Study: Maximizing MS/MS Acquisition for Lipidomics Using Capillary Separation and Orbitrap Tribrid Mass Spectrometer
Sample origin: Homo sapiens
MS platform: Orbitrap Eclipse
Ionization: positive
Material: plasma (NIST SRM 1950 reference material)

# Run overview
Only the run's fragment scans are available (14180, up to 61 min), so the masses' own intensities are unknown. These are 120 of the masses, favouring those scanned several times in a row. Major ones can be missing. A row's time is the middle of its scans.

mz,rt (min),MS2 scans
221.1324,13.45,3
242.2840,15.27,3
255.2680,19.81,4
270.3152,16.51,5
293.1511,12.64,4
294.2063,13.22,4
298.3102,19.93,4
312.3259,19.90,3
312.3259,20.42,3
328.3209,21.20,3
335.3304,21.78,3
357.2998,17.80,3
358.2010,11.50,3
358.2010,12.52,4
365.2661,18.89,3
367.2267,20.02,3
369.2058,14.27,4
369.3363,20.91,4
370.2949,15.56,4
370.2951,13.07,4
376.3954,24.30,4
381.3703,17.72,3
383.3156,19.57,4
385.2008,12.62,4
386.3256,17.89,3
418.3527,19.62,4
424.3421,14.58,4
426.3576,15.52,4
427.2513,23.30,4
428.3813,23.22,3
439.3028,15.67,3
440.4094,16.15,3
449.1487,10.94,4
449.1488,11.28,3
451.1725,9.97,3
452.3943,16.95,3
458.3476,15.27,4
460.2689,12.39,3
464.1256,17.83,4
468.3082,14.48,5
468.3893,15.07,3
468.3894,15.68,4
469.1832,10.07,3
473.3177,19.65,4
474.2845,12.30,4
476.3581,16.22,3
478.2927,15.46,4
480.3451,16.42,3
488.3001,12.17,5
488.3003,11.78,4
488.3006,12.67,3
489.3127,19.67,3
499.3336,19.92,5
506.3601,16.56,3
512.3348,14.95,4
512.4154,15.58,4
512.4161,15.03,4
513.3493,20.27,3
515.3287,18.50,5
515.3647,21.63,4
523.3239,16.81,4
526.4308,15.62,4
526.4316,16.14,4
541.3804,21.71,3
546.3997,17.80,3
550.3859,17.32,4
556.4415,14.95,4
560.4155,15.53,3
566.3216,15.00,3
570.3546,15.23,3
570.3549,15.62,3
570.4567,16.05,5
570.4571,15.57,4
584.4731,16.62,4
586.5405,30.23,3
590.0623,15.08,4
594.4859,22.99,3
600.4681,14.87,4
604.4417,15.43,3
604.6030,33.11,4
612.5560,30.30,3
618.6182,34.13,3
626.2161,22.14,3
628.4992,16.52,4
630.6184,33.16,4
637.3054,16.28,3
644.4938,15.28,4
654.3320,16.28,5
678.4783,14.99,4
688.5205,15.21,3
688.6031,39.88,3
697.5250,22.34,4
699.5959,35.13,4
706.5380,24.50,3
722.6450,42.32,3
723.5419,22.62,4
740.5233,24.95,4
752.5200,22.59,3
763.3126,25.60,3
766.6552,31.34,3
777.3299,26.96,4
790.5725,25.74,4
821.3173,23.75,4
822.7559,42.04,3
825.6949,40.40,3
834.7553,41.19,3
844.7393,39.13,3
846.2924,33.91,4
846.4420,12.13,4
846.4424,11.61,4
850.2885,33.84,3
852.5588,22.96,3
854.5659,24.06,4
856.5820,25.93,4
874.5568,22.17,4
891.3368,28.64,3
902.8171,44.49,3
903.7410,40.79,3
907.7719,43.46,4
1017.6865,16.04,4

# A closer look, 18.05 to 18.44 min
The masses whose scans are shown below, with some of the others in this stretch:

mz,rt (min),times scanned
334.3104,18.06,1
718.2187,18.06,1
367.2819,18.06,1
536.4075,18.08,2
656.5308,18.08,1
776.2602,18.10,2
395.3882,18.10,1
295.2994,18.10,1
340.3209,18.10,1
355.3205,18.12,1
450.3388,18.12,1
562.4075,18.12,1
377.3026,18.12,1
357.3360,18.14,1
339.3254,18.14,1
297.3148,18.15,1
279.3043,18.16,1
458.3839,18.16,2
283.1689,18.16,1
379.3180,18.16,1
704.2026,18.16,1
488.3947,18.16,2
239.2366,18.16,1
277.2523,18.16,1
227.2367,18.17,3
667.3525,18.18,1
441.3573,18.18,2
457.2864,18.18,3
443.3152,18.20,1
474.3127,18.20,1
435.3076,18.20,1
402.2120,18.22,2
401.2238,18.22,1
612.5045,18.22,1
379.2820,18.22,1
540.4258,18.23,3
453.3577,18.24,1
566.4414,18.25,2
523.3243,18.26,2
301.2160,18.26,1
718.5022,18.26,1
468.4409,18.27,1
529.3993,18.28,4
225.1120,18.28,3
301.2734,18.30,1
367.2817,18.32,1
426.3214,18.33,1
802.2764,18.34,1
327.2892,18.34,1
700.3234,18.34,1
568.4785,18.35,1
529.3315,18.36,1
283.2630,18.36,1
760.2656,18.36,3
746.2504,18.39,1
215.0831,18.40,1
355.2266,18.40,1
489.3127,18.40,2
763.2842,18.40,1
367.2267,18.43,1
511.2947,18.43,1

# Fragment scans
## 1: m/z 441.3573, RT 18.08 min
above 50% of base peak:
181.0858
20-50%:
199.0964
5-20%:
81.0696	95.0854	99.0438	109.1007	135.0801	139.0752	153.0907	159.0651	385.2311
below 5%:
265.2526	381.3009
Tentative composition C26H49O5+. Estimated probability 0.70.
Peaks: 81.0696 = C6H9+ | 95.0854 = C7H11+ | 99.0438 = C5H7O2+ | 109.1007 = C8H13+ | 135.0801 = C9H11O+ | 139.0752 = C8H11O2+ | 153.0907 = C9H13O2+ | 159.0651 = C7H11O4+ | 181.0858 = C10H13O3+ | 199.0964 = C10H15O4+ | 265.2526 = C18H33O+

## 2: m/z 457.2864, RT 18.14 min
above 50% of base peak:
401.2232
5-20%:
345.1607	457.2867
Likely formula C28H41O3P ([M+H]+, ion C28H42O3P+). Estimated probability 0.71.
Peaks: 345.1607 = C20H26O3P+ | 401.2232 = C24H34O3P+ | 457.2867 = precursor
Structure candidates for C28H41O3P [M+H]+, most likely first: 0.27 CC(C)(C)c1cc(C(C)(C)C)c2op(O)oc3c(C(C)(C)C)cc(C(C)(C)C)cc3c2c1 | 0.73 other

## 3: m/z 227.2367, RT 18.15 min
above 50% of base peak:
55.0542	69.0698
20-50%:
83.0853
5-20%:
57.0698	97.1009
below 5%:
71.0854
Ion formula C15H31O+; adduct and structure open. Estimated probability 1.00.
Peaks: 55.0542 = C4H7+ | 57.0698 = C4H9+ | 69.0698 = C5H9+ | 71.0854 = C5H11+ | 83.0853 = C6H11+ | 97.1009 = C7H13+

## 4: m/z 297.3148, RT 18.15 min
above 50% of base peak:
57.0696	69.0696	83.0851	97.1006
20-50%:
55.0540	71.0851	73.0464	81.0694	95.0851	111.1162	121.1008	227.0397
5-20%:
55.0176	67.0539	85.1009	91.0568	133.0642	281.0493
Ion formula C20H41O+; adduct and structure open. Estimated probability 1.00.
Peaks: 55.0540 = C4H7+ | 57.0696 = C4H9+ | 67.0539 = C5H7+ | 69.0696 = C5H9+ | 71.0851 = C5H11+ | 81.0694 = C6H9+ | 83.0851 = C6H11+ | 85.1009 = C6H13+ | 95.0851 = C7H11+ | 97.1006 = C7H13+ | 111.1162 = C8H15+

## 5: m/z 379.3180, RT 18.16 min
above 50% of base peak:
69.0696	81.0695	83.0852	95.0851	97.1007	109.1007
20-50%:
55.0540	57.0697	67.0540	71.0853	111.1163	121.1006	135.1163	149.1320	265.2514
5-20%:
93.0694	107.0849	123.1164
Likely formula C22H44O3 ([M+Na]+, ion C22H44NaO3+). This ion alone may not settle the call. Estimated probability 0.91.
Peaks: 55.0540 = C4H7+ | 57.0697 = C4H9+ | 67.0540 = C5H7+ | 69.0696 = C5H9+ | 71.0853 = C5H11+ | 81.0695 = C6H9+ | 83.0852 = C6H11+ | 93.0694 = C7H9+ | 95.0851 = C7H11+ | 97.1007 = C7H13+ | 107.0849 = C8H11+ | 109.1007 = C8H13+ | 111.1163 = C8H15+ | 121.1006 = C9H13+ | 123.1164 = C9H15+ | 135.1163 = C10H15+ | 149.1320 = C11H17+ | 265.2514 = C18H33O+

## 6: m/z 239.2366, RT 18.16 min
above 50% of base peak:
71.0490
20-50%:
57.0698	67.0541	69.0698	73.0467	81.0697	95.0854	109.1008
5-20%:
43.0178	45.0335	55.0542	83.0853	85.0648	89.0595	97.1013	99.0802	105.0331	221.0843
Likely formula C16H30O ([M+H]+, ion C16H31O+). Estimated probability 0.92.
Peaks: 43.0178 = C2H3O+ | 45.0335 = C2H5O+ | 55.0542 = C4H7+ | 57.0698 = C4H9+ | 67.0541 = C5H7+ | 69.0698 = C5H9+ | 71.0490 = C4H7O+ | 81.0697 = C6H9+ | 83.0853 = C6H11+ | 85.0648 = C5H9O+ | 95.0854 = C7H11+ | 97.1013 = C7H13+ | 99.0802 = C6H11O+ | 109.1008 = C8H13+
Structure candidates for C16H30O [M+H]+, most likely first: 0.45 hexadec-3-en-2-one, CCCCCCCCCCCCC=CC(C)=O | 0.06 1,3-Hexadecadien-1-ol, CCCCCCCCCCCCC=CC=CO | 0.49 other

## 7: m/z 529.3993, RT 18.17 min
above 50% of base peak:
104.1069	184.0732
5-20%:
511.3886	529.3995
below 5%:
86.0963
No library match. Tentative formulas, best first: C32H53N2O4+ 0.89. Under C32H53N2O4+: fragment formulas: 511.3886 C32H51N2O3+, 104.1069 C5H14NO+, 86.0963 C5H12N+.

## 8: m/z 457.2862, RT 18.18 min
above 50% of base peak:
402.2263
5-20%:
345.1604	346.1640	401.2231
Tentative composition C28H42O3P+. A better scan would help confirm this. Much of the strong signal is not assigned to this ion.

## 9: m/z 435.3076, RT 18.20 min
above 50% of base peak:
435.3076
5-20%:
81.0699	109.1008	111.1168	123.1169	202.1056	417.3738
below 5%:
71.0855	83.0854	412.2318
Tentative composition C24H44NaO5+. This ion alone may not settle the call. Estimated probability 0.75.
Peaks: 71.0855 = C5H11+ | 81.0699 = C6H9+ | 83.0854 = C6H11+ | 109.1008 = C8H13+ | 111.1168 = C8H15+ | 123.1169 = C9H15+ | 435.3076 = precursor

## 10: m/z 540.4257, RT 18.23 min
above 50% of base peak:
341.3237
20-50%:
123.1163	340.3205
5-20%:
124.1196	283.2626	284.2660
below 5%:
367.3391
Ion formula C31H58NO6+; adduct and structure open. A better scan would help confirm this.

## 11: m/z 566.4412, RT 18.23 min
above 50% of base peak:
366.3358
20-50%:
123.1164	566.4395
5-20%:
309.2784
Tentative composition C33H60NO6+. Estimated probability 0.85. Class: Fatty Acyls.
Peaks: 123.1164 = C9H15+ | 309.2784 = C20H37O2+ | 366.3358 = C23H44NO2+ | 566.4395 = precursor

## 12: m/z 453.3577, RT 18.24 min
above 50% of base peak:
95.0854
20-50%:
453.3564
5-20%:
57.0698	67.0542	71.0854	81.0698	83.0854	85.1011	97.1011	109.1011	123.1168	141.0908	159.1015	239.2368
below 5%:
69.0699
Tentative composition C27H49O5+. Estimated probability 0.53.
Peaks: 57.0698 = C4H9+ | 67.0542 = C5H7+ | 69.0699 = C5H9+ | 71.0854 = C5H11+ | 81.0698 = C6H9+ | 83.0854 = C6H11+ | 85.1011 = C6H13+ | 95.0854 = C7H11+ | 97.1011 = C7H13+ | 109.1011 = C8H13+ | 123.1168 = C9H15+ | 141.0908 = C8H13O2+ | 159.1015 = C8H15O3+ | 239.2368 = C16H31O+ | 453.3564 = precursor

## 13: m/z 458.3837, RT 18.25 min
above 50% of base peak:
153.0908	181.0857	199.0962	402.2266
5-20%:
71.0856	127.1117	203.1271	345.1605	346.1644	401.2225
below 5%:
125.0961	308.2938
Likely formula C26H48O5 ([M+NH4]+, ion C26H52NO5+). Estimated probability 0.93. Class: Fatty Acyls.
Peaks: 71.0856 = C5H11+ | 125.0961 = C8H13O+ | 127.1117 = C8H15O+ | 153.0908 = C9H13O2+ | 181.0857 = C10H13O3+ | 199.0962 = C10H15O4+ | 203.1271 = C10H19O4+ | 308.2938 = C20H38NO+

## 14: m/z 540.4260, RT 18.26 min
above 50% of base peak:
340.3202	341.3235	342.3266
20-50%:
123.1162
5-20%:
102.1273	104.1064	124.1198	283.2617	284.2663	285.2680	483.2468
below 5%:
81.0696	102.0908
Likely formula C31H57NO6 ([M+H]+, ion C31H58NO6+). Estimated probability 0.75. Class: Fatty Acyls. A better scan would help confirm this.
Peaks: 81.0696 = C6H9+ | 102.0908 = C5H12NO+ | 102.1273 = C6H16N+ | 104.1064 = C5H14NO+ | 123.1162 = C9H15+ | 283.2617 = C18H35O2+ | 340.3202 = C21H42NO2+ | 342.3266 = C25H42+•
Structure candidates for C31H57NO6 [M+H]+, most likely first: 0.18 CCCCCCCCCCCCCCCC(=O)OCCN1C(C)(C)CC(OC(=O)CCC(=O)O)CC1(C)C (in silico) | 0.82 other

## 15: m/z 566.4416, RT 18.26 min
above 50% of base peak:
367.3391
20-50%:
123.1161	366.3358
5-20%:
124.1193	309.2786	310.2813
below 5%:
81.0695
Tentative composition C33H60NO6+. A better scan would help confirm this.

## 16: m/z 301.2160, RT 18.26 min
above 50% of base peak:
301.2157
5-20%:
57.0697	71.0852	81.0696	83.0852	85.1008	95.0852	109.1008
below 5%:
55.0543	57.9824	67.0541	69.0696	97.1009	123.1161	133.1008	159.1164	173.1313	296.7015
Ion formula C20H29O2+; adduct and structure open. Estimated probability 1.00. Class: Prenol lipids.
Peaks: 55.0543 = C4H7+ | 57.0697 = C4H9+ | 67.0541 = C5H7+ | 69.0696 = C5H9+ | 71.0852 = C5H11+ | 81.0696 = C6H9+ | 83.0852 = C6H11+ | 85.1008 = C6H13+ | 95.0852 = C7H11+ | 97.1009 = C7H13+ | 109.1008 = C8H13+ | 123.1161 = C9H15+ | 133.1008 = C10H13+ | 159.1164 = C12H15+ | 173.1313 = C13H17+ | 301.2157 = precursor

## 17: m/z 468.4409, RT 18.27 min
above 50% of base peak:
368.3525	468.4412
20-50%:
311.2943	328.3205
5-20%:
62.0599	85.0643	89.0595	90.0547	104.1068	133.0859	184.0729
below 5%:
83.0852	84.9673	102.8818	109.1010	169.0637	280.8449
[M+H]+ of C29H57NO3; probably CCCCCCCCCCCCCCCCCC(=O)OCCN1C(C)(C)CC(O)CC1(C)C or a near isomer. Estimated probability 0.70.
Peaks: 62.0599 = C2H8NO+ | 83.0852 = C6H11+ | 85.0643 = C5H9O+ | 90.0547 = C3H8NO2+ | 104.1068 = C5H14NO+ | 109.1010 = C8H13+ | 311.2943 = C20H39O2+ | 328.3205 = C20H42NO2+ | 368.3525 = C23H46NO2+ | 468.4412 = precursor

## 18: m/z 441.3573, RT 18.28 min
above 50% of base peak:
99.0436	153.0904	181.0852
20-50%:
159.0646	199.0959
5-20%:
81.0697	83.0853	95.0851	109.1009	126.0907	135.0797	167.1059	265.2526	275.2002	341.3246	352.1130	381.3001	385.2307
Comes out with scan 13, and together they fit one molecule, C26H48O5, as [M+NH4]+ there and [M+H]+ here. The ion is then C26H49O5+.
Peaks: 81.0697 = C6H9+ | 83.0853 = C6H11+ | 95.0851 = C7H11+ | 99.0436 = C5H7O2+ | 109.1009 = C8H13+ | 135.0797 = C9H11O+ | 153.0904 = C9H13O2+ | 159.0646 = C7H11O4+ | 167.1059 = C10H15O2+ | 181.0852 = C10H13O3+ | 199.0959 = C10H15O4+ | 265.2526 = C18H33O+ | 381.3001 = C23H41O4+

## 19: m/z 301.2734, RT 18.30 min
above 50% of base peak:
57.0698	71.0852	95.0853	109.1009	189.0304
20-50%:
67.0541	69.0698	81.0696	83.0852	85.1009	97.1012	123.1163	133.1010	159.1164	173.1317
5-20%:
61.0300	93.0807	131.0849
Likely formula C18H36O3 ([M+H]+, ion C18H37O3+). Estimated probability 0.94. Class: Fatty Acyls.
Peaks: 57.0698 = C4H9+ | 67.0541 = C5H7+ | 69.0698 = C5H9+ | 71.0852 = C5H11+ | 81.0696 = C6H9+ | 83.0852 = C6H11+ | 85.1009 = C6H13+ | 95.0853 = C7H11+ | 97.1012 = C7H13+ | 109.1009 = C8H13+ | 123.1163 = C9H15+ | 133.1010 = C10H13+
Structure candidates for C18H36O3 [M+H]+, most likely first: 0.13 2-Hydroxyethyl palmitate, CCCCCCCCCCCCCCCC(=O)OCCO | 0.05 2-hydroxyoctadecanoate, CCCCCCCCCCCCCCCCC(O)C(=O)O | 0.05 2-hydroxybutyl tetradecanoate, CCCCCCCCCCCCCC(=O)OCC(O)CC | 0.04 2-hydroxypropyl pentadecanoate, CCCCCCCCCCCCCCC(=O)OCC(C)O | 0.73 other

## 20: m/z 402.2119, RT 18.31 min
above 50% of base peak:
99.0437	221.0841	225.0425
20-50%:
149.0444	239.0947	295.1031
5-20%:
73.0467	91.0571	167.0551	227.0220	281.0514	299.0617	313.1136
Reads as siloxane background ion. Estimated probability 0.95.

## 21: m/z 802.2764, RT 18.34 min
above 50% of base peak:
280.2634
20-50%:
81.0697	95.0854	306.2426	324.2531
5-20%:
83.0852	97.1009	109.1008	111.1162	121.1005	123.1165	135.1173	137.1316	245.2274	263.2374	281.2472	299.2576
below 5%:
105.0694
Tentative composition C35H48NO20+. A better scan would help confirm this. Estimated probability 0.75.
Peaks: 81.0697 = C6H9+ | 83.0852 = C6H11+ | 95.0854 = C7H11+ | 97.1009 = C7H13+ | 105.0694 = C8H9+ | 109.1008 = C8H13+ | 111.1162 = C8H15+ | 121.1005 = C9H13+ | 123.1165 = C9H15+ | 135.1173 = C10H15+ | 137.1316 = C10H17+ | 280.2634 = C18H34NO+ | 281.2472 = C18H33O2+ | 299.2576 = C18H35O3+ | 306.2426 = C19H32NO2+ | 324.2531 = C19H34NO3+

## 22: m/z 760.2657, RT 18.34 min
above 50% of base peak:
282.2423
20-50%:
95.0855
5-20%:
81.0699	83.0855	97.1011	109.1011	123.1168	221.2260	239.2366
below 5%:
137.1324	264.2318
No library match. Formula: undetermined. By mass alone: 123.1168 C9H15+, 109.1011 C8H13+, 97.1011 C7H13+, 95.0855 C7H11+, 83.0855 C6H11+, 81.0699 C6H9+.

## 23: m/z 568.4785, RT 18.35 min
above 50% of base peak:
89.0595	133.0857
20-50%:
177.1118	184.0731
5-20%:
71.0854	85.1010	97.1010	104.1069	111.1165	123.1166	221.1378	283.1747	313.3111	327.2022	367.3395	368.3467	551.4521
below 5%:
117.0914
Ion formula C30H66NO8+; adduct and structure open. Estimated probability 1.00. Class: Organooxygen compounds.
Peaks: 71.0854 = C5H11+ | 85.1010 = C6H13+ | 97.1010 = C7H13+ | 111.1165 = C8H15+ | 117.0914 = C6H13O2+ | 123.1166 = C9H15+ | 283.1747 = C12H27O7+ | 551.4521 = C30H63O8+

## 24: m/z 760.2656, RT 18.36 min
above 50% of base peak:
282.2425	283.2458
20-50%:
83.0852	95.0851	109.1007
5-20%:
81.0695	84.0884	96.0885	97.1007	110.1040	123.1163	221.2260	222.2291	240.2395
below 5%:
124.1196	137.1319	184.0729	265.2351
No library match. Formula: undetermined. By mass alone: 123.1163 C9H15+, 109.1007 C8H13+, 97.1007 C7H13+, 95.0851 C7H11+, 83.0852 C6H11+, 81.0695 C6H9+.

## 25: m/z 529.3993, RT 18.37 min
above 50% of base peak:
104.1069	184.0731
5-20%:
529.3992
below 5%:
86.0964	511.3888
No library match. Tentative formulas, best first: C32H53N2O4+ 0.90. Under C32H53N2O4+: peaks explained: 511.3888 C32H51N2O3+, 104.1069 C5H14NO+, 86.0964 C5H12N+.

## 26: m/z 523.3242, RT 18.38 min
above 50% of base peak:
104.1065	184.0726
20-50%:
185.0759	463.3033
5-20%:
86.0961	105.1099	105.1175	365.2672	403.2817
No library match. Formula: undetermined. By mass alone: 104.1065 C5H14NO+, 86.0961 C5H12N+.

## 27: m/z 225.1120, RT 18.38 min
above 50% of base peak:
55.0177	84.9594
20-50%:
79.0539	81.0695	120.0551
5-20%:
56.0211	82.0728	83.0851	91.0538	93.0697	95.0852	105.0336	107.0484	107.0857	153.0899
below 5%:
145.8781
Ion formula C12H17O4+; adduct and structure open. A better scan would help confirm this. Much of the strong signal is not assigned to this ion.

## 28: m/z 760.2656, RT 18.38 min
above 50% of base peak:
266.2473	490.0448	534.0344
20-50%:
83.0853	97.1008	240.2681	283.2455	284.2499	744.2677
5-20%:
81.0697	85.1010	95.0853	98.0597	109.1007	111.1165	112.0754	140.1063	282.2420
Tentative composition C33H46NO19+. A better scan would help confirm this. Estimated probability 0.64.
Peaks: 81.0697 = C6H9+ | 83.0853 = C6H11+ | 85.1010 = C6H13+ | 95.0853 = C7H11+ | 97.1008 = C7H13+ | 109.1007 = C8H13+ | 111.1165 = C8H15+ | 240.2681 = C16H34N+ | 266.2473 = C17H32NO+ | 282.2420 = C17H32NO2+ | 284.2499 = C21H32+• | 490.0448 = C17H16NO16+ | 534.0344 = C18H16NO18+

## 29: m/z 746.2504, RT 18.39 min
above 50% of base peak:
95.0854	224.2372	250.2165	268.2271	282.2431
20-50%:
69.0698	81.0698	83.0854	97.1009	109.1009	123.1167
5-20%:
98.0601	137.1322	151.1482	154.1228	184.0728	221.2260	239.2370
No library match. Formula: undetermined. By mass alone: 154.1228 C9H16NO+, 151.1482 C11H19+, 137.1322 C10H17+, 123.1167 C9H15+, 109.1009 C8H13+, 98.0601 C5H8NO+, 97.1009 C7H13+, 95.0854 C7H11+, 83.0854 C6H11+, 81.0698 C6H9+, 69.0698 C5H9+.

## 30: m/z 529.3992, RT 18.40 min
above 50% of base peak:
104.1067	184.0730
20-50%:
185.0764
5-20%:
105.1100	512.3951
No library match. Tentative formulas, best first: C32H53N2O4+ 0.28. By mass alone: 104.1067 C5H14NO+.

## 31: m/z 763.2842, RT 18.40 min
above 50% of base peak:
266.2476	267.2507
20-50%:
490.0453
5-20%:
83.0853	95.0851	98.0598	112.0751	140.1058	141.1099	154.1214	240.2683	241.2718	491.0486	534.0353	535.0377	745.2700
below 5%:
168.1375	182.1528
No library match. Formula: undetermined. By mass alone: 112.0751 C6H10NO+, 98.0598 C5H8NO+, 95.0851 C7H11+, 83.0853 C6H11+.

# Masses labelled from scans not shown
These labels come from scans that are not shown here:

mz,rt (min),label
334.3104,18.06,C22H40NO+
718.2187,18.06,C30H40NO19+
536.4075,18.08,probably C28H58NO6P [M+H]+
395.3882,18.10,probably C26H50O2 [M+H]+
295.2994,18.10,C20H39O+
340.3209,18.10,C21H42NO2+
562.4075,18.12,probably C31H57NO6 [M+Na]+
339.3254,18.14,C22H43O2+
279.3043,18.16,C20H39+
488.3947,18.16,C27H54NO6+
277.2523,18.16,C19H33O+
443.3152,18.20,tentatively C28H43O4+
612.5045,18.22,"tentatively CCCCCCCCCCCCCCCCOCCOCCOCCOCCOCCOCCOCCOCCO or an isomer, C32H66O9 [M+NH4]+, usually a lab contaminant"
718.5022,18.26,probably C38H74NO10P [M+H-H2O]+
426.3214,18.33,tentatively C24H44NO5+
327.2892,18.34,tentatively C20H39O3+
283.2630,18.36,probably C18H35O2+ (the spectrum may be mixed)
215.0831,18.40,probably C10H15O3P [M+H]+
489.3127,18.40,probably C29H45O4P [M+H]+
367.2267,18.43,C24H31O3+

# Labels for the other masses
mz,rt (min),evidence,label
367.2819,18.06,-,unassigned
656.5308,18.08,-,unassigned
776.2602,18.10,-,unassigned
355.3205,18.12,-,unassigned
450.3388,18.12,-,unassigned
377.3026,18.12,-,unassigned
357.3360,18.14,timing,probably [M+H]+ of the molecule that gives 379.3180 (C22H44O3)
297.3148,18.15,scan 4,C20H41O+
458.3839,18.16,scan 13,probably C26H48O5 [M+NH4]+
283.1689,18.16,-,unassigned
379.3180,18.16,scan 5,probably C22H44O3 [M+Na]+
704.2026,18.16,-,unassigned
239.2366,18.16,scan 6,probably C16H30O [M+H]+
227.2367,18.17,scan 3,C15H31O+
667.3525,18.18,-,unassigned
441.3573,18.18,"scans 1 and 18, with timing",probably [M+H]+ of the molecule that gives 458.3839 (C26H48O5)
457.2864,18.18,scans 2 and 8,probably C28H41O3P [M+H]+
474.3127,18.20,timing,probably [M+NH4]+ of the molecule that gives 457.2864 (C28H41O3P)
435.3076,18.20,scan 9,tentatively C24H44NaO5+
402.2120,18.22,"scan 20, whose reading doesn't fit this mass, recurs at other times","unassigned (perhaps background, or a peak's tail)"
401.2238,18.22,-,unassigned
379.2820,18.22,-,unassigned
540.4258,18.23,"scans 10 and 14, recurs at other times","probably C31H57NO6 [M+H]+ (perhaps background, or a peak's tail)"
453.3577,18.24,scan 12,tentatively C27H49O5+
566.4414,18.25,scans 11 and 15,tentatively C33H60NO6+
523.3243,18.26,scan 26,unassigned
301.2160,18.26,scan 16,C20H29O2+
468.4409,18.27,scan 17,"likely CCCCCCCCCCCCCCCCCC(=O)OCCN1C(C)(C)CC(O)CC1(C)C or an isomer, C29H57NO3 [M+H]+, usually a lab contaminant"
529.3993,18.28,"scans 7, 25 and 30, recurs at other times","unassigned (perhaps background, or a peak's tail)"
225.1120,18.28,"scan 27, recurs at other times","probably C12H17O4+ (the spectrum may be mixed) (perhaps background, or a peak's tail)"
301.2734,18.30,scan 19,probably C18H36O3 [M+H]+
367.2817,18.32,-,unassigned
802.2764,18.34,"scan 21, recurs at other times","tentatively C35H48NO20+ (perhaps background, or a peak's tail)"
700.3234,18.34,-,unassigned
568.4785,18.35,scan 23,C30H66NO8+
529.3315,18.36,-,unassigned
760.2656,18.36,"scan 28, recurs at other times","tentatively C33H46NO19+ (perhaps background, or a peak's tail)"
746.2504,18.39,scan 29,unassigned
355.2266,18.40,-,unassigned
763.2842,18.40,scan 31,unassigned
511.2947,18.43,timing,probably [M+Na]+ of the molecule that gives 489.3127 (C29H45O4P)

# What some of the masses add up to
- At 18.16 min, 2 masses probably come from one molecule, C26H48O5: 458.3839 [M+NH4]+ and 441.3573 [M+H]+.
- At 18.16 min, 2 masses probably come from one molecule, C22H44O3: 379.3180 [M+Na]+ and 357.3360 [M+H]+.
- At 18.18 min, 2 masses probably come from one molecule, C28H41O3P: 457.2864 [M+H]+ and 474.3127 [M+NH4]+.
- At 18.40 min, 2 masses probably come from one molecule, C29H45O4P: 489.3127 [M+H]+ and 511.2947 [M+Na]+.